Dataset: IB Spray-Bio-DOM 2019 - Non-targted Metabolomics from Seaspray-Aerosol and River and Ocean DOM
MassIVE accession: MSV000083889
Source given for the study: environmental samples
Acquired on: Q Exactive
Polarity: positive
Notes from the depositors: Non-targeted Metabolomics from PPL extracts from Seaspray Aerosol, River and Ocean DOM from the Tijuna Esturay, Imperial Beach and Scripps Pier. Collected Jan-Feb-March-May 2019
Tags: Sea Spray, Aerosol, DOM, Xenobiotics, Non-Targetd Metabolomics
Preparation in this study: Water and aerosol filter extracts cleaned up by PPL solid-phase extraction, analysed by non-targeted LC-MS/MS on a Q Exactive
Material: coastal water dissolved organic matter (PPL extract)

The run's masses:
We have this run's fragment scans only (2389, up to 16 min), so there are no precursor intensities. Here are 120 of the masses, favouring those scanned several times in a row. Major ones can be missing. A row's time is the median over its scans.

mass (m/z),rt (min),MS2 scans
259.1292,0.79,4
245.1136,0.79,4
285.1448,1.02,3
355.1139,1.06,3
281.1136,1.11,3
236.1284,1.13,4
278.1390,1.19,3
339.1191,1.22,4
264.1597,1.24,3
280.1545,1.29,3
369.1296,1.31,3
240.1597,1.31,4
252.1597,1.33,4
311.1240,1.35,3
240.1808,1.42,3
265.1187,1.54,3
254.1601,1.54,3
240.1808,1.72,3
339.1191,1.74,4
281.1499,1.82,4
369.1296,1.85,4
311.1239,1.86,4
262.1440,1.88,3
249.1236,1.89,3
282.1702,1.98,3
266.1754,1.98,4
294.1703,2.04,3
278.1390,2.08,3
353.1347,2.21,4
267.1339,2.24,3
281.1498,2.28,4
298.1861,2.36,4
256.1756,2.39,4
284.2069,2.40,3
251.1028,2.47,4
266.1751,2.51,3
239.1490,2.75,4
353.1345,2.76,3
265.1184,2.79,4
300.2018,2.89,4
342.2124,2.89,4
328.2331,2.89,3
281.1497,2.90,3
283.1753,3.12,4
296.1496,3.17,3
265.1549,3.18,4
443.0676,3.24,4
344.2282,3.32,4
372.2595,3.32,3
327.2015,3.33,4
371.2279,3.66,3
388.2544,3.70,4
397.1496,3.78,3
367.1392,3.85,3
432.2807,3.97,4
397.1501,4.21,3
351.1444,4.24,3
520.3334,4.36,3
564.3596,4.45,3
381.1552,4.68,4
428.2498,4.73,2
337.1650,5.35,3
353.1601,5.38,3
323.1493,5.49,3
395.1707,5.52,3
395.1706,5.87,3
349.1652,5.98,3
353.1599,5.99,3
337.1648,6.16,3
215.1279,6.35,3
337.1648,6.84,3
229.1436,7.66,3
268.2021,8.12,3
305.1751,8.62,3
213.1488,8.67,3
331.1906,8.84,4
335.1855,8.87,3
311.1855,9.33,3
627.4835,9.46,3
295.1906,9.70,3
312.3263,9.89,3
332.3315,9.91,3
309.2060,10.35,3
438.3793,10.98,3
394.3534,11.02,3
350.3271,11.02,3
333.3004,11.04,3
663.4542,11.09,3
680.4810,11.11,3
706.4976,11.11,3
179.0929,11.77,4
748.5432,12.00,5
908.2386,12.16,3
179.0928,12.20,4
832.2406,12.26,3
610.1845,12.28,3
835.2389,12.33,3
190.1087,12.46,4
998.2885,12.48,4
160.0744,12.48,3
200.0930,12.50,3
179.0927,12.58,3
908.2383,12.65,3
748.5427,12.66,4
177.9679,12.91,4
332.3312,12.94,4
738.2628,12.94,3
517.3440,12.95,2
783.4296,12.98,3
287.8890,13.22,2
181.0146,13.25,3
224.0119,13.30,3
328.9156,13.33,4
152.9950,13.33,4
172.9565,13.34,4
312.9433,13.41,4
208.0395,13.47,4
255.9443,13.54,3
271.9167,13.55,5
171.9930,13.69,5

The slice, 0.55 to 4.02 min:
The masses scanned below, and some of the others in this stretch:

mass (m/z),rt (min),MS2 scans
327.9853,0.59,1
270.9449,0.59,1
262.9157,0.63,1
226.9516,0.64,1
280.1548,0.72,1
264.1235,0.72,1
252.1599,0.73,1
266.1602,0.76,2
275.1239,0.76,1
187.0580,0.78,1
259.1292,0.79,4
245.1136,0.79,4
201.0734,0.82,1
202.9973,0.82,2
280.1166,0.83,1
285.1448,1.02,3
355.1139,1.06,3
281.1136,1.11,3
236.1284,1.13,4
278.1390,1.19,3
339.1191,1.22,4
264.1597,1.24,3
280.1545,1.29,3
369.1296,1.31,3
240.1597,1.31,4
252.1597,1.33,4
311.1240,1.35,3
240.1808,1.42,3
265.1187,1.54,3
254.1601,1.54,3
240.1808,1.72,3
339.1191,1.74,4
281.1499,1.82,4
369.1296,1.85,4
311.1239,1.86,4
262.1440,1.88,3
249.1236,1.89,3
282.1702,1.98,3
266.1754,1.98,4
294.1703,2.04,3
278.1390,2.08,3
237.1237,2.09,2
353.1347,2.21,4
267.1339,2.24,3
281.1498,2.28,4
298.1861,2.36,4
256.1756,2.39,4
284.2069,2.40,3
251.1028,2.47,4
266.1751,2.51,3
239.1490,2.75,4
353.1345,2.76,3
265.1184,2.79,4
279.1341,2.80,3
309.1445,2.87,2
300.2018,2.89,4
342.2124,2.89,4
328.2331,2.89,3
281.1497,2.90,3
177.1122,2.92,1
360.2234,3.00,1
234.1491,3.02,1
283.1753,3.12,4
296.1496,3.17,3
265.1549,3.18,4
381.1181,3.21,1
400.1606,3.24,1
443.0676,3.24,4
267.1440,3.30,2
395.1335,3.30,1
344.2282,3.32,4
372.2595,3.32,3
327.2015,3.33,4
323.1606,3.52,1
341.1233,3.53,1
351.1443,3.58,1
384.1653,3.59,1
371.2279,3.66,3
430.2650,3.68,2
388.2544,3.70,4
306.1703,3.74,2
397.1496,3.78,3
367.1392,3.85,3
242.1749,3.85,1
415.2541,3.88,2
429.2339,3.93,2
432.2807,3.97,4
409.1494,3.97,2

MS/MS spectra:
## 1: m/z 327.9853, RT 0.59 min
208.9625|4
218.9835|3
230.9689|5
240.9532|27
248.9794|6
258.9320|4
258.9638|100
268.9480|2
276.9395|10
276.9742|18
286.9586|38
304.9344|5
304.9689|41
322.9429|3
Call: Likely inorganic or metal-containing ion.

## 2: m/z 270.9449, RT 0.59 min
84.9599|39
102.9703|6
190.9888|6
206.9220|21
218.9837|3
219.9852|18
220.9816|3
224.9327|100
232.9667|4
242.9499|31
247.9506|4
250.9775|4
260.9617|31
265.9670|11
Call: Likely inorganic or metal-containing ion.

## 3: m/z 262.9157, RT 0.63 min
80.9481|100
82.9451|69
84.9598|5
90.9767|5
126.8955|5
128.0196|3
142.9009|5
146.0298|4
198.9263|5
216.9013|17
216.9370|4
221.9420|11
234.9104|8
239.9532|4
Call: Likely inorganic or metal-containing ion.

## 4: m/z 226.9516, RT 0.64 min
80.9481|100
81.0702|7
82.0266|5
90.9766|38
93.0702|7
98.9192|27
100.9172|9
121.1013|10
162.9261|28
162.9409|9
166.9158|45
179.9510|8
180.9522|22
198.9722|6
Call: Likely salt cluster ion.

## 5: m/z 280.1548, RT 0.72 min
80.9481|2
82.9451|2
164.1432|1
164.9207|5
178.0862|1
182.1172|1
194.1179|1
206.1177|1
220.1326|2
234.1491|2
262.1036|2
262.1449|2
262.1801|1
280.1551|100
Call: Best ion formula, uncertain: C15H22NO4+.

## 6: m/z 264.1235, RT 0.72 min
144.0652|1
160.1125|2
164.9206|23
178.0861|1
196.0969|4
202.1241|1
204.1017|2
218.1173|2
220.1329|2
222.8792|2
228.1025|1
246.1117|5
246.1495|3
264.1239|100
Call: Composition C14H18NO4+; not identified further. A better scan would help confirm this.

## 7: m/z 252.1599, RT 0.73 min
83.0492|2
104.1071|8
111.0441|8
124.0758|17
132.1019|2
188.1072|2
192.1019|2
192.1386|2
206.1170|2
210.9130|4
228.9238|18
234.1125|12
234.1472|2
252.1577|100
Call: Neutral losses: C2H6O to 206.1170, C2H4O2 to 192.1386. Low-mass fragments fit 132.1019 C6H14NO2+, 124.0758 C7H10NO+, 111.0441 C6H7O2+, 104.1071 C5H14NO+, 83.0492 C5H7O+. Often a marker: 104.1071 (choline); isomers are possible.

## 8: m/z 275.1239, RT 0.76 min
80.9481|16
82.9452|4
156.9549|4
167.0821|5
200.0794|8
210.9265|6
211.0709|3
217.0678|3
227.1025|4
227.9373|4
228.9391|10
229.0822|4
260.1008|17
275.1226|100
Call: C11H19N2O6+; most likely C11H18N2O6 as [M+H]+. No structure assigned.

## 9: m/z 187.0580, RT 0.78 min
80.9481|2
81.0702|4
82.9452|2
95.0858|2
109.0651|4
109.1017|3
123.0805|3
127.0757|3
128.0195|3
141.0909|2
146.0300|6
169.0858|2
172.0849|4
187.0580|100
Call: Best ion formula, uncertain: C6H12NaO5+.

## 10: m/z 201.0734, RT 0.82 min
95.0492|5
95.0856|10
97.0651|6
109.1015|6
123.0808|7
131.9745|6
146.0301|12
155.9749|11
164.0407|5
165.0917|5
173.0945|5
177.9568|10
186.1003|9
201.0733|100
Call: Best ion formula, uncertain: C7H14NaO5+.

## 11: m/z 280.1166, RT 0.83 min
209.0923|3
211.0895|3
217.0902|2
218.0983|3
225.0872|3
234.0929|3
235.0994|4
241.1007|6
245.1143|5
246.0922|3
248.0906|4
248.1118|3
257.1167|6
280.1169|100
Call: Neutral losses: CH4O to 248.0906.

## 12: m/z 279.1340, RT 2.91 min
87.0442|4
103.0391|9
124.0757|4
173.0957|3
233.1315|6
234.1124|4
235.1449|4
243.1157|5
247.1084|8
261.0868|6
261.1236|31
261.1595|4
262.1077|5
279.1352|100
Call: Composition C14H19N2O4+; not identified further.
Peaks: m/z 279.1352 C14H19N2O4+ precursor; m/z 262.1077 C14H16NO4+; m/z 261.1236 C14H17N2O3+; m/z 247.1084 C13H15N2O3+; m/z 235.1449 C13H19N2O2+; m/z 234.1124 C13H16NO3+; m/z 173.0957 C12H13O+; m/z 124.0757 C7H10NO+; m/z 103.0391 C4H7O3+; m/z 87.0442 C4H7O2+

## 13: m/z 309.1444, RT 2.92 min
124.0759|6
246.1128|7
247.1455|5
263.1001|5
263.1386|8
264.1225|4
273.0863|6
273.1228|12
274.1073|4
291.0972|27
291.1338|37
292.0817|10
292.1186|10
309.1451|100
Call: Composition C15H21N2O5+; not identified further.
Peaks: m/z 309.1451 C15H21N2O5+ precursor; m/z 292.1186 C15H18NO5+; m/z 291.1338 C15H19N2O4+; m/z 274.1073 C15H16NO4+; m/z 273.1228 C15H17N2O3+; m/z 264.1225 C14H18NO4+; m/z 263.1386 C14H19N2O3+; m/z 246.1128 C14H16NO3+; m/z 124.0759 C7H10NO+

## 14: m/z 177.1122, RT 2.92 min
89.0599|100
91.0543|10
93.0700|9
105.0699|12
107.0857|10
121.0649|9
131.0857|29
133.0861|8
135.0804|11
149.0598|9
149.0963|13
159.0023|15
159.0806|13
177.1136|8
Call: Composition C8H17O4+; not identified further.
Peaks: m/z 177.1136 C8H17O4+ precursor; m/z 133.0861 C6H13O3+; m/z 105.0699 C8H9+; m/z 93.0700 C7H9+; m/z 91.0543 C7H7+; m/z 89.0599 C4H9O2+

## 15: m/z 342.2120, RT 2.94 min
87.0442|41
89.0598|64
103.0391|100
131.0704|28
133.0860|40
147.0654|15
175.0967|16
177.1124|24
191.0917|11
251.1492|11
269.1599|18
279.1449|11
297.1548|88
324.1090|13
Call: [M+NH4]+ of C14H28O8; a weak lead is CCOC(=O)COCCOCCOCCOCCOCCO or something close to it.
Peaks: m/z 297.1548 C12H25O8+; m/z 279.1449 C12H23O7+; m/z 269.1599 C11H25O7+; m/z 251.1492 C11H23O6+; m/z 177.1124 C8H17O4+; m/z 175.0967 C8H15O4+; m/z 147.0654 C6H11O4+; m/z 133.0860 C6H13O3+; m/z 131.0704 C6H11O3+; m/z 103.0391 C4H7O3+; m/z 89.0598 C4H9O2+; m/z 87.0442 C4H7O2+
Possible structures for C14H28O8 [M+NH4]+ (probability): CCOC(=O)COCCOCCOCCOCCOCCO: 0.42; other: 0.58

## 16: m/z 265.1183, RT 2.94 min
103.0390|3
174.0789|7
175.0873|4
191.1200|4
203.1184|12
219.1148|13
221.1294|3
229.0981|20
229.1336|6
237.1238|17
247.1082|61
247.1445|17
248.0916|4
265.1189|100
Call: Composition C13H17N2O4+; not identified further.
Peaks: m/z 265.1189 C13H17N2O4+ precursor; m/z 248.0916 C13H14NO4+; m/z 247.1082 C13H15N2O3+; m/z 237.1238 C12H17N2O3+; m/z 229.0981 C13H13N2O2+; m/z 221.1294 C12H17N2O2+; m/z 203.1184 C12H15N2O+; m/z 175.0873 C10H11N2O+; m/z 174.0789 C10H10N2O+•; m/z 103.0390 C4H7O3+

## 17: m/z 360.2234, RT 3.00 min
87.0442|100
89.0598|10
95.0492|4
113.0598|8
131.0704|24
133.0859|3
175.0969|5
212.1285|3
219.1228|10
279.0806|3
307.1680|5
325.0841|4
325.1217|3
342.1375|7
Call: Best ion formula, uncertain: C14H34NO9+. This ion alone may not settle the call.
Peaks: m/z 175.0969 C8H15O4+; m/z 131.0704 C6H11O3+; m/z 113.0598 C6H9O2+; m/z 89.0598 C4H9O2+; m/z 87.0442 C4H7O2+

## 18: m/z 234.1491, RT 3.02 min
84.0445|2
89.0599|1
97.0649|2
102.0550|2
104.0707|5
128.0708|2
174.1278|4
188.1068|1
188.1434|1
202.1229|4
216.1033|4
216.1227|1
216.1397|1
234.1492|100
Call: Composition C14H20NO2+; not identified further.
Peaks: m/z 234.1492 C14H20NO2+ precursor; m/z 202.1229 C13H16NO+; m/z 188.1434 C13H18N+; m/z 188.1068 C12H14NO+; m/z 174.1278 C12H16N+; m/z 128.0708 C6H10NO2+; m/z 104.0707 C4H10NO2+; m/z 102.0550 C4H8NO2+; m/z 97.0649 C6H9O+; m/z 84.0445 C4H6NO+

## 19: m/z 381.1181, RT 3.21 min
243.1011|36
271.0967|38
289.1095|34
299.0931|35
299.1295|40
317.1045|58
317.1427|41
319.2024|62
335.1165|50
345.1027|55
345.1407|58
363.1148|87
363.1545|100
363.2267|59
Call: Neutral losses: HCl to 345.1407.

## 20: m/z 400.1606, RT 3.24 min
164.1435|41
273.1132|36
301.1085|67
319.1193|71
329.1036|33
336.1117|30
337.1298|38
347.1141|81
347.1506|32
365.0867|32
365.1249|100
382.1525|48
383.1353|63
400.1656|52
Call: Composition C18H26NO9+; not identified further.

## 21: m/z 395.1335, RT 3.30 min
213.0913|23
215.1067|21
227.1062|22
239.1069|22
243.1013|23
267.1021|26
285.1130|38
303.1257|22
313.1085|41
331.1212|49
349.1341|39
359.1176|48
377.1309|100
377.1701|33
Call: C19H23O9+; most likely C19H22O9 as [M+H]+. No structure assigned.
Peaks: m/z 285.1130 C17H17O4+; m/z 267.1021 C17H15O3+; m/z 243.1013 C15H15O3+; m/z 239.1069 C16H15O2+; m/z 227.1062 C15H15O2+; m/z 215.1067 C14H15O2+; m/z 213.0913 C14H13O2+

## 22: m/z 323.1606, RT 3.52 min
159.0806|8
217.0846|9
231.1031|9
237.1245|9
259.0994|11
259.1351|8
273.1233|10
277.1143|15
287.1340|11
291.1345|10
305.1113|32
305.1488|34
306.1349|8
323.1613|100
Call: Composition C16H23N2O5+; not identified further. A better scan would help confirm this.
Peaks: m/z 323.1613 C16H23N2O5+ precursor; m/z 306.1349 C16H20NO5+; m/z 305.1488 C16H21N2O4+; m/z 291.1345 C15H19N2O4+; m/z 273.1233 C15H17N2O3+; m/z 237.1245 C12H17N2O3+; m/z 159.0806 C11H11O+

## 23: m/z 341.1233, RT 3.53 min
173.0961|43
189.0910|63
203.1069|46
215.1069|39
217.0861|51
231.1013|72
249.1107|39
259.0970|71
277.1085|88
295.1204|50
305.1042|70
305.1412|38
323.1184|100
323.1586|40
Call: C16H21O8+; most likely C16H20O8 as [M+H]+. No structure assigned.
Peaks: m/z 259.0970 C15H15O4+; m/z 231.1013 C14H15O3+; m/z 217.0861 C13H13O3+; m/z 215.1069 C14H15O2+; m/z 203.1069 C13H15O2+; m/z 189.0910 C12H13O2+; m/z 173.0961 C12H13O+

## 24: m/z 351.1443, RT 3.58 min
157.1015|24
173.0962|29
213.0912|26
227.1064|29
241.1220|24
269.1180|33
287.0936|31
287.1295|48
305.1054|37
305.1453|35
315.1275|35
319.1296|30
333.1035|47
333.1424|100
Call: Low-mass fragments fit 157.1015 C12H13+.

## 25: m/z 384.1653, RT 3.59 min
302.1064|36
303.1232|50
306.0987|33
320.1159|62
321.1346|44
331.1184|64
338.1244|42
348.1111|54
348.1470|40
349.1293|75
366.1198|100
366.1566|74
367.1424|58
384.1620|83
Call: Neutral losses: H2O + NH3 to 349.1293, C2H6O to 338.1244.

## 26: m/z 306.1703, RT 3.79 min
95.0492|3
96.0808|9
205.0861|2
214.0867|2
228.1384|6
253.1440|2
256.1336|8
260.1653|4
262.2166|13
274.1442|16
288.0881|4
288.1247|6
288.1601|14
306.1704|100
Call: C17H24NO4+; most likely C17H23NO4 as [M+H]+. No structure assigned.
Peaks: m/z 306.1704 C17H24NO4+ precursor; m/z 288.1601 C17H22NO3+; m/z 274.1442 C16H20NO3+; m/z 260.1653 C16H22NO2+; m/z 256.1336 C16H18NO2+; m/z 253.1440 C14H21O4+; m/z 228.1384 C15H18NO+; m/z 205.0861 C12H13O3+; m/z 96.0808 C6H10N+; m/z 95.0492 C6H7O+
Possible structures for C17H23NO4 [M+H]+ (probability): COC1CC=C2CCN3CCCC4(O)COC(=O)C=C4C23C1: 0.20; COC1CC=C2CCN3CCCC4(CO)OC(=O)C=C4C23C1: 0.06; CCC1=CC2CC3(OC(=O)C=C13)C1CCC(C(OC)OC)N21: 0.04; COC(=O)CCC1CC2=CC(=O)OC23CC1N1CCCCC13 (in silico): 0.03; other: 0.67

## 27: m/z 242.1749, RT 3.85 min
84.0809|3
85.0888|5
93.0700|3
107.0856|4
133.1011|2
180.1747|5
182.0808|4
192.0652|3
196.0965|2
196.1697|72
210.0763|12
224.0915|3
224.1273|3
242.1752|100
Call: C13H24NO3+; most likely C13H23NO3 as [M+H]+. No structure assigned.
Peaks: m/z 242.1752 C13H24NO3+ precursor; m/z 196.1697 C12H22NO+; m/z 180.1747 C12H22N+; m/z 107.0856 C8H11+

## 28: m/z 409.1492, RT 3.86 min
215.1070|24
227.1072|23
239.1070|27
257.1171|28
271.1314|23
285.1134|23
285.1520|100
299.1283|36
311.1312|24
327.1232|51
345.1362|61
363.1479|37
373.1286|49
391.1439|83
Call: Composition C20H25O9+; not identified further.
Peaks: m/z 373.1286 C20H21O7+; m/z 327.1232 C19H19O5+; m/z 299.1283 C18H19O4+; m/z 285.1134 C17H17O4+; m/z 257.1171 C16H17O3+; m/z 239.1070 C16H15O2+; m/z 227.1072 C15H15O2+; m/z 215.1070 C14H15O2+

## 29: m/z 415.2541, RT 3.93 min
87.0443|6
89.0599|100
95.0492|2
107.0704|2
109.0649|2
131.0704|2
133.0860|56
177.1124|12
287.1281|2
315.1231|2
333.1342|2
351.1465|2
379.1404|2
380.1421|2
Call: [M+H]+ of C18H38O10; best candidate, uncertain: Nonaethylene glycol, OCCOCCOCCOCCOCCOCCOCCOCCOCCO.
Peaks: m/z 177.1124 C8H17O4+; m/z 133.0860 C6H13O3+; m/z 89.0599 C4H9O2+; m/z 87.0443 C4H7O2+
Possible structures for C18H38O10 [M+H]+ (probability): Nonaethylene glycol, OCCOCCOCCOCCOCCOCCOCCOCCOCCO: 0.65; other: 0.35

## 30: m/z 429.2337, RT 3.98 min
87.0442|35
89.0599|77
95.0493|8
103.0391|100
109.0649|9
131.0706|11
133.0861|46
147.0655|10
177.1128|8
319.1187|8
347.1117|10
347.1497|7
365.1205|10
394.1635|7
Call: Best ion formula, uncertain: C18H37O11+.
Peaks: m/z 177.1128 C8H17O4+; m/z 147.0655 C6H11O4+; m/z 133.0861 C6H13O3+; m/z 131.0706 C6H11O3+; m/z 109.0649 C7H9O+; m/z 103.0391 C4H7O3+; m/z 95.0493 C6H7O+; m/z 89.0599 C4H9O2+; m/z 87.0442 C4H7O2+

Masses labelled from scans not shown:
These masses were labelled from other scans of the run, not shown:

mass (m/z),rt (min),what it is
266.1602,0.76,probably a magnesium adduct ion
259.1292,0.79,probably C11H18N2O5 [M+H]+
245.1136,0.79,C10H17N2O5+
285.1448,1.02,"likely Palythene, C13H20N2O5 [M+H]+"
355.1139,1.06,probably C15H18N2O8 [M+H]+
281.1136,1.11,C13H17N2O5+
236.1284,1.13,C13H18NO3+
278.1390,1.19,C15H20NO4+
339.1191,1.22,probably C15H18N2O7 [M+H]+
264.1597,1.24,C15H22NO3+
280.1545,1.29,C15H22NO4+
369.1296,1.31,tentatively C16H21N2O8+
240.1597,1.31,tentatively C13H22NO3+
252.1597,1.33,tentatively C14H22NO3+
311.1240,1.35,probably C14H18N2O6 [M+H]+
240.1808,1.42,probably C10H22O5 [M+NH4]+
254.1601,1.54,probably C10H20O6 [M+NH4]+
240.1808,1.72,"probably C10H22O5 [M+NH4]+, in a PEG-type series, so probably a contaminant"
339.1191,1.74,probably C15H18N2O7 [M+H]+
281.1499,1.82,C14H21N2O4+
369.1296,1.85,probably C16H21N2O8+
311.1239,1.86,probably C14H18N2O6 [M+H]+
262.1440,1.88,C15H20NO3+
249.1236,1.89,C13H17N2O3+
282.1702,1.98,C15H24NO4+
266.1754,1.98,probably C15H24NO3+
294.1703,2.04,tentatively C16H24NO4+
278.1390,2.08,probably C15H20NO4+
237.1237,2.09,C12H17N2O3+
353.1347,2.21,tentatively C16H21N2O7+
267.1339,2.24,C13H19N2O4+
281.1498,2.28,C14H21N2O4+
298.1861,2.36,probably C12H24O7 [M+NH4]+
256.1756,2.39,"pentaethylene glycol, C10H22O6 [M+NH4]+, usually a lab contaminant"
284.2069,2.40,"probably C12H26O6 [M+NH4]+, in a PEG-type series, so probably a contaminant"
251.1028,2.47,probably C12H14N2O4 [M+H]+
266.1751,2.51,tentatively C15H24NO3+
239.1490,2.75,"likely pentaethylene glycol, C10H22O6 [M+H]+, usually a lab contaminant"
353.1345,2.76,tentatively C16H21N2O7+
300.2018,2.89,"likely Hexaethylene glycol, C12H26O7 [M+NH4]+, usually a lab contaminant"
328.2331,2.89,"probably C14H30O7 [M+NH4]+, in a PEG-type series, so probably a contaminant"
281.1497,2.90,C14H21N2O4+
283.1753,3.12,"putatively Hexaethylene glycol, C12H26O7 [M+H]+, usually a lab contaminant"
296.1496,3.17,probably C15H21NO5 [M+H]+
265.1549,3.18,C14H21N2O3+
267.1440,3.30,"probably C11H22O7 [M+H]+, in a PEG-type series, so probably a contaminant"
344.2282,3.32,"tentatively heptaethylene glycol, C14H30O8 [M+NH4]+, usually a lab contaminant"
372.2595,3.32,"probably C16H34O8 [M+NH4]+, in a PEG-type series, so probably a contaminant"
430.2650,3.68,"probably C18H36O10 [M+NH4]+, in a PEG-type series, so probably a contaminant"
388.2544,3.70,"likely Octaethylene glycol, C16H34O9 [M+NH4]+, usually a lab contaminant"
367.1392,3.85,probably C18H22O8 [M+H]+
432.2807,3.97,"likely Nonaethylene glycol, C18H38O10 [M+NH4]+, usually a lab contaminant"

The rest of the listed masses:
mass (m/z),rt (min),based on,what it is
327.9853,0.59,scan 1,probably an inorganic or metal-containing ion
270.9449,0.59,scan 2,probably an inorganic or metal-containing ion
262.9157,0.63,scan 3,probably an inorganic or metal-containing ion
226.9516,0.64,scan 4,probably a salt cluster ion
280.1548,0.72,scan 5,tentatively C15H22NO4+
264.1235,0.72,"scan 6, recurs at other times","probably C14H18NO4+ (perhaps background, or a peak's tail)"
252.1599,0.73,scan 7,not assigned
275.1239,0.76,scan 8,probably C11H18N2O6 [M+H]+
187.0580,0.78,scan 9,tentatively C6H12NaO5+
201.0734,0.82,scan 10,tentatively C7H14NaO5+
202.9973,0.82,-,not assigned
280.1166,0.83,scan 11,not assigned
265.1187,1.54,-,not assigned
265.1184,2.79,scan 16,C13H17N2O4+
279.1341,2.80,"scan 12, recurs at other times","C14H19N2O4+ (perhaps background, or a peak's tail)"
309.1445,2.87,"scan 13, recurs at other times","C15H21N2O5+ (perhaps background, or a peak's tail)"
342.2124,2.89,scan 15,"tentatively CCOC(=O)COCCOCCOCCOCCOCCO or an isomer, C14H28O8 [M+NH4]+, usually a lab contaminant"
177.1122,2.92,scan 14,C8H17O4+
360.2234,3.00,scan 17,tentatively C14H34NO9+
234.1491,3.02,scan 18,C14H20NO2+
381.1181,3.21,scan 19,not assigned
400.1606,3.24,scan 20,probably C18H26NO9+
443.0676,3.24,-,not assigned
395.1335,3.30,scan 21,probably C19H22O9 [M+H]+
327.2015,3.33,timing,"probably [M+H]+ of the molecule that gives 344.2282 (tentatively heptaethylene glycol), usually a lab contaminant"
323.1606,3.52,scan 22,probably C16H23N2O5+
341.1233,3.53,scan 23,probably C16H20O8 [M+H]+
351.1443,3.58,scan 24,not assigned
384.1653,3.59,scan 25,not assigned
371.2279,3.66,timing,"probably [M+H]+ of the molecule that gives 388.2544 (likely Octaethylene glycol), usually a lab contaminant"
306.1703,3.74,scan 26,probably C17H23NO4 [M+H]+
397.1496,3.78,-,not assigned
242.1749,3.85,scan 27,probably C13H23NO3 [M+H]+
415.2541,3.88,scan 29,"tentatively Nonaethylene glycol, C18H38O10 [M+H]+, usually a lab contaminant"
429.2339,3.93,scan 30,tentatively C18H37O11+
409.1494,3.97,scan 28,C20H25O9+

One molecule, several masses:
- At 3.32 min, 2 masses probably come from one molecule, tentatively heptaethylene glycol (C14H30O8), usually a lab contaminant: 344.2282 [M+NH4]+ and 327.2015 [M+H]+.
- At 3.70 min, 2 masses probably come from one molecule, likely Octaethylene glycol (C16H34O9), usually a lab contaminant: 388.2544 [M+NH4]+ and 371.2279 [M+H]+.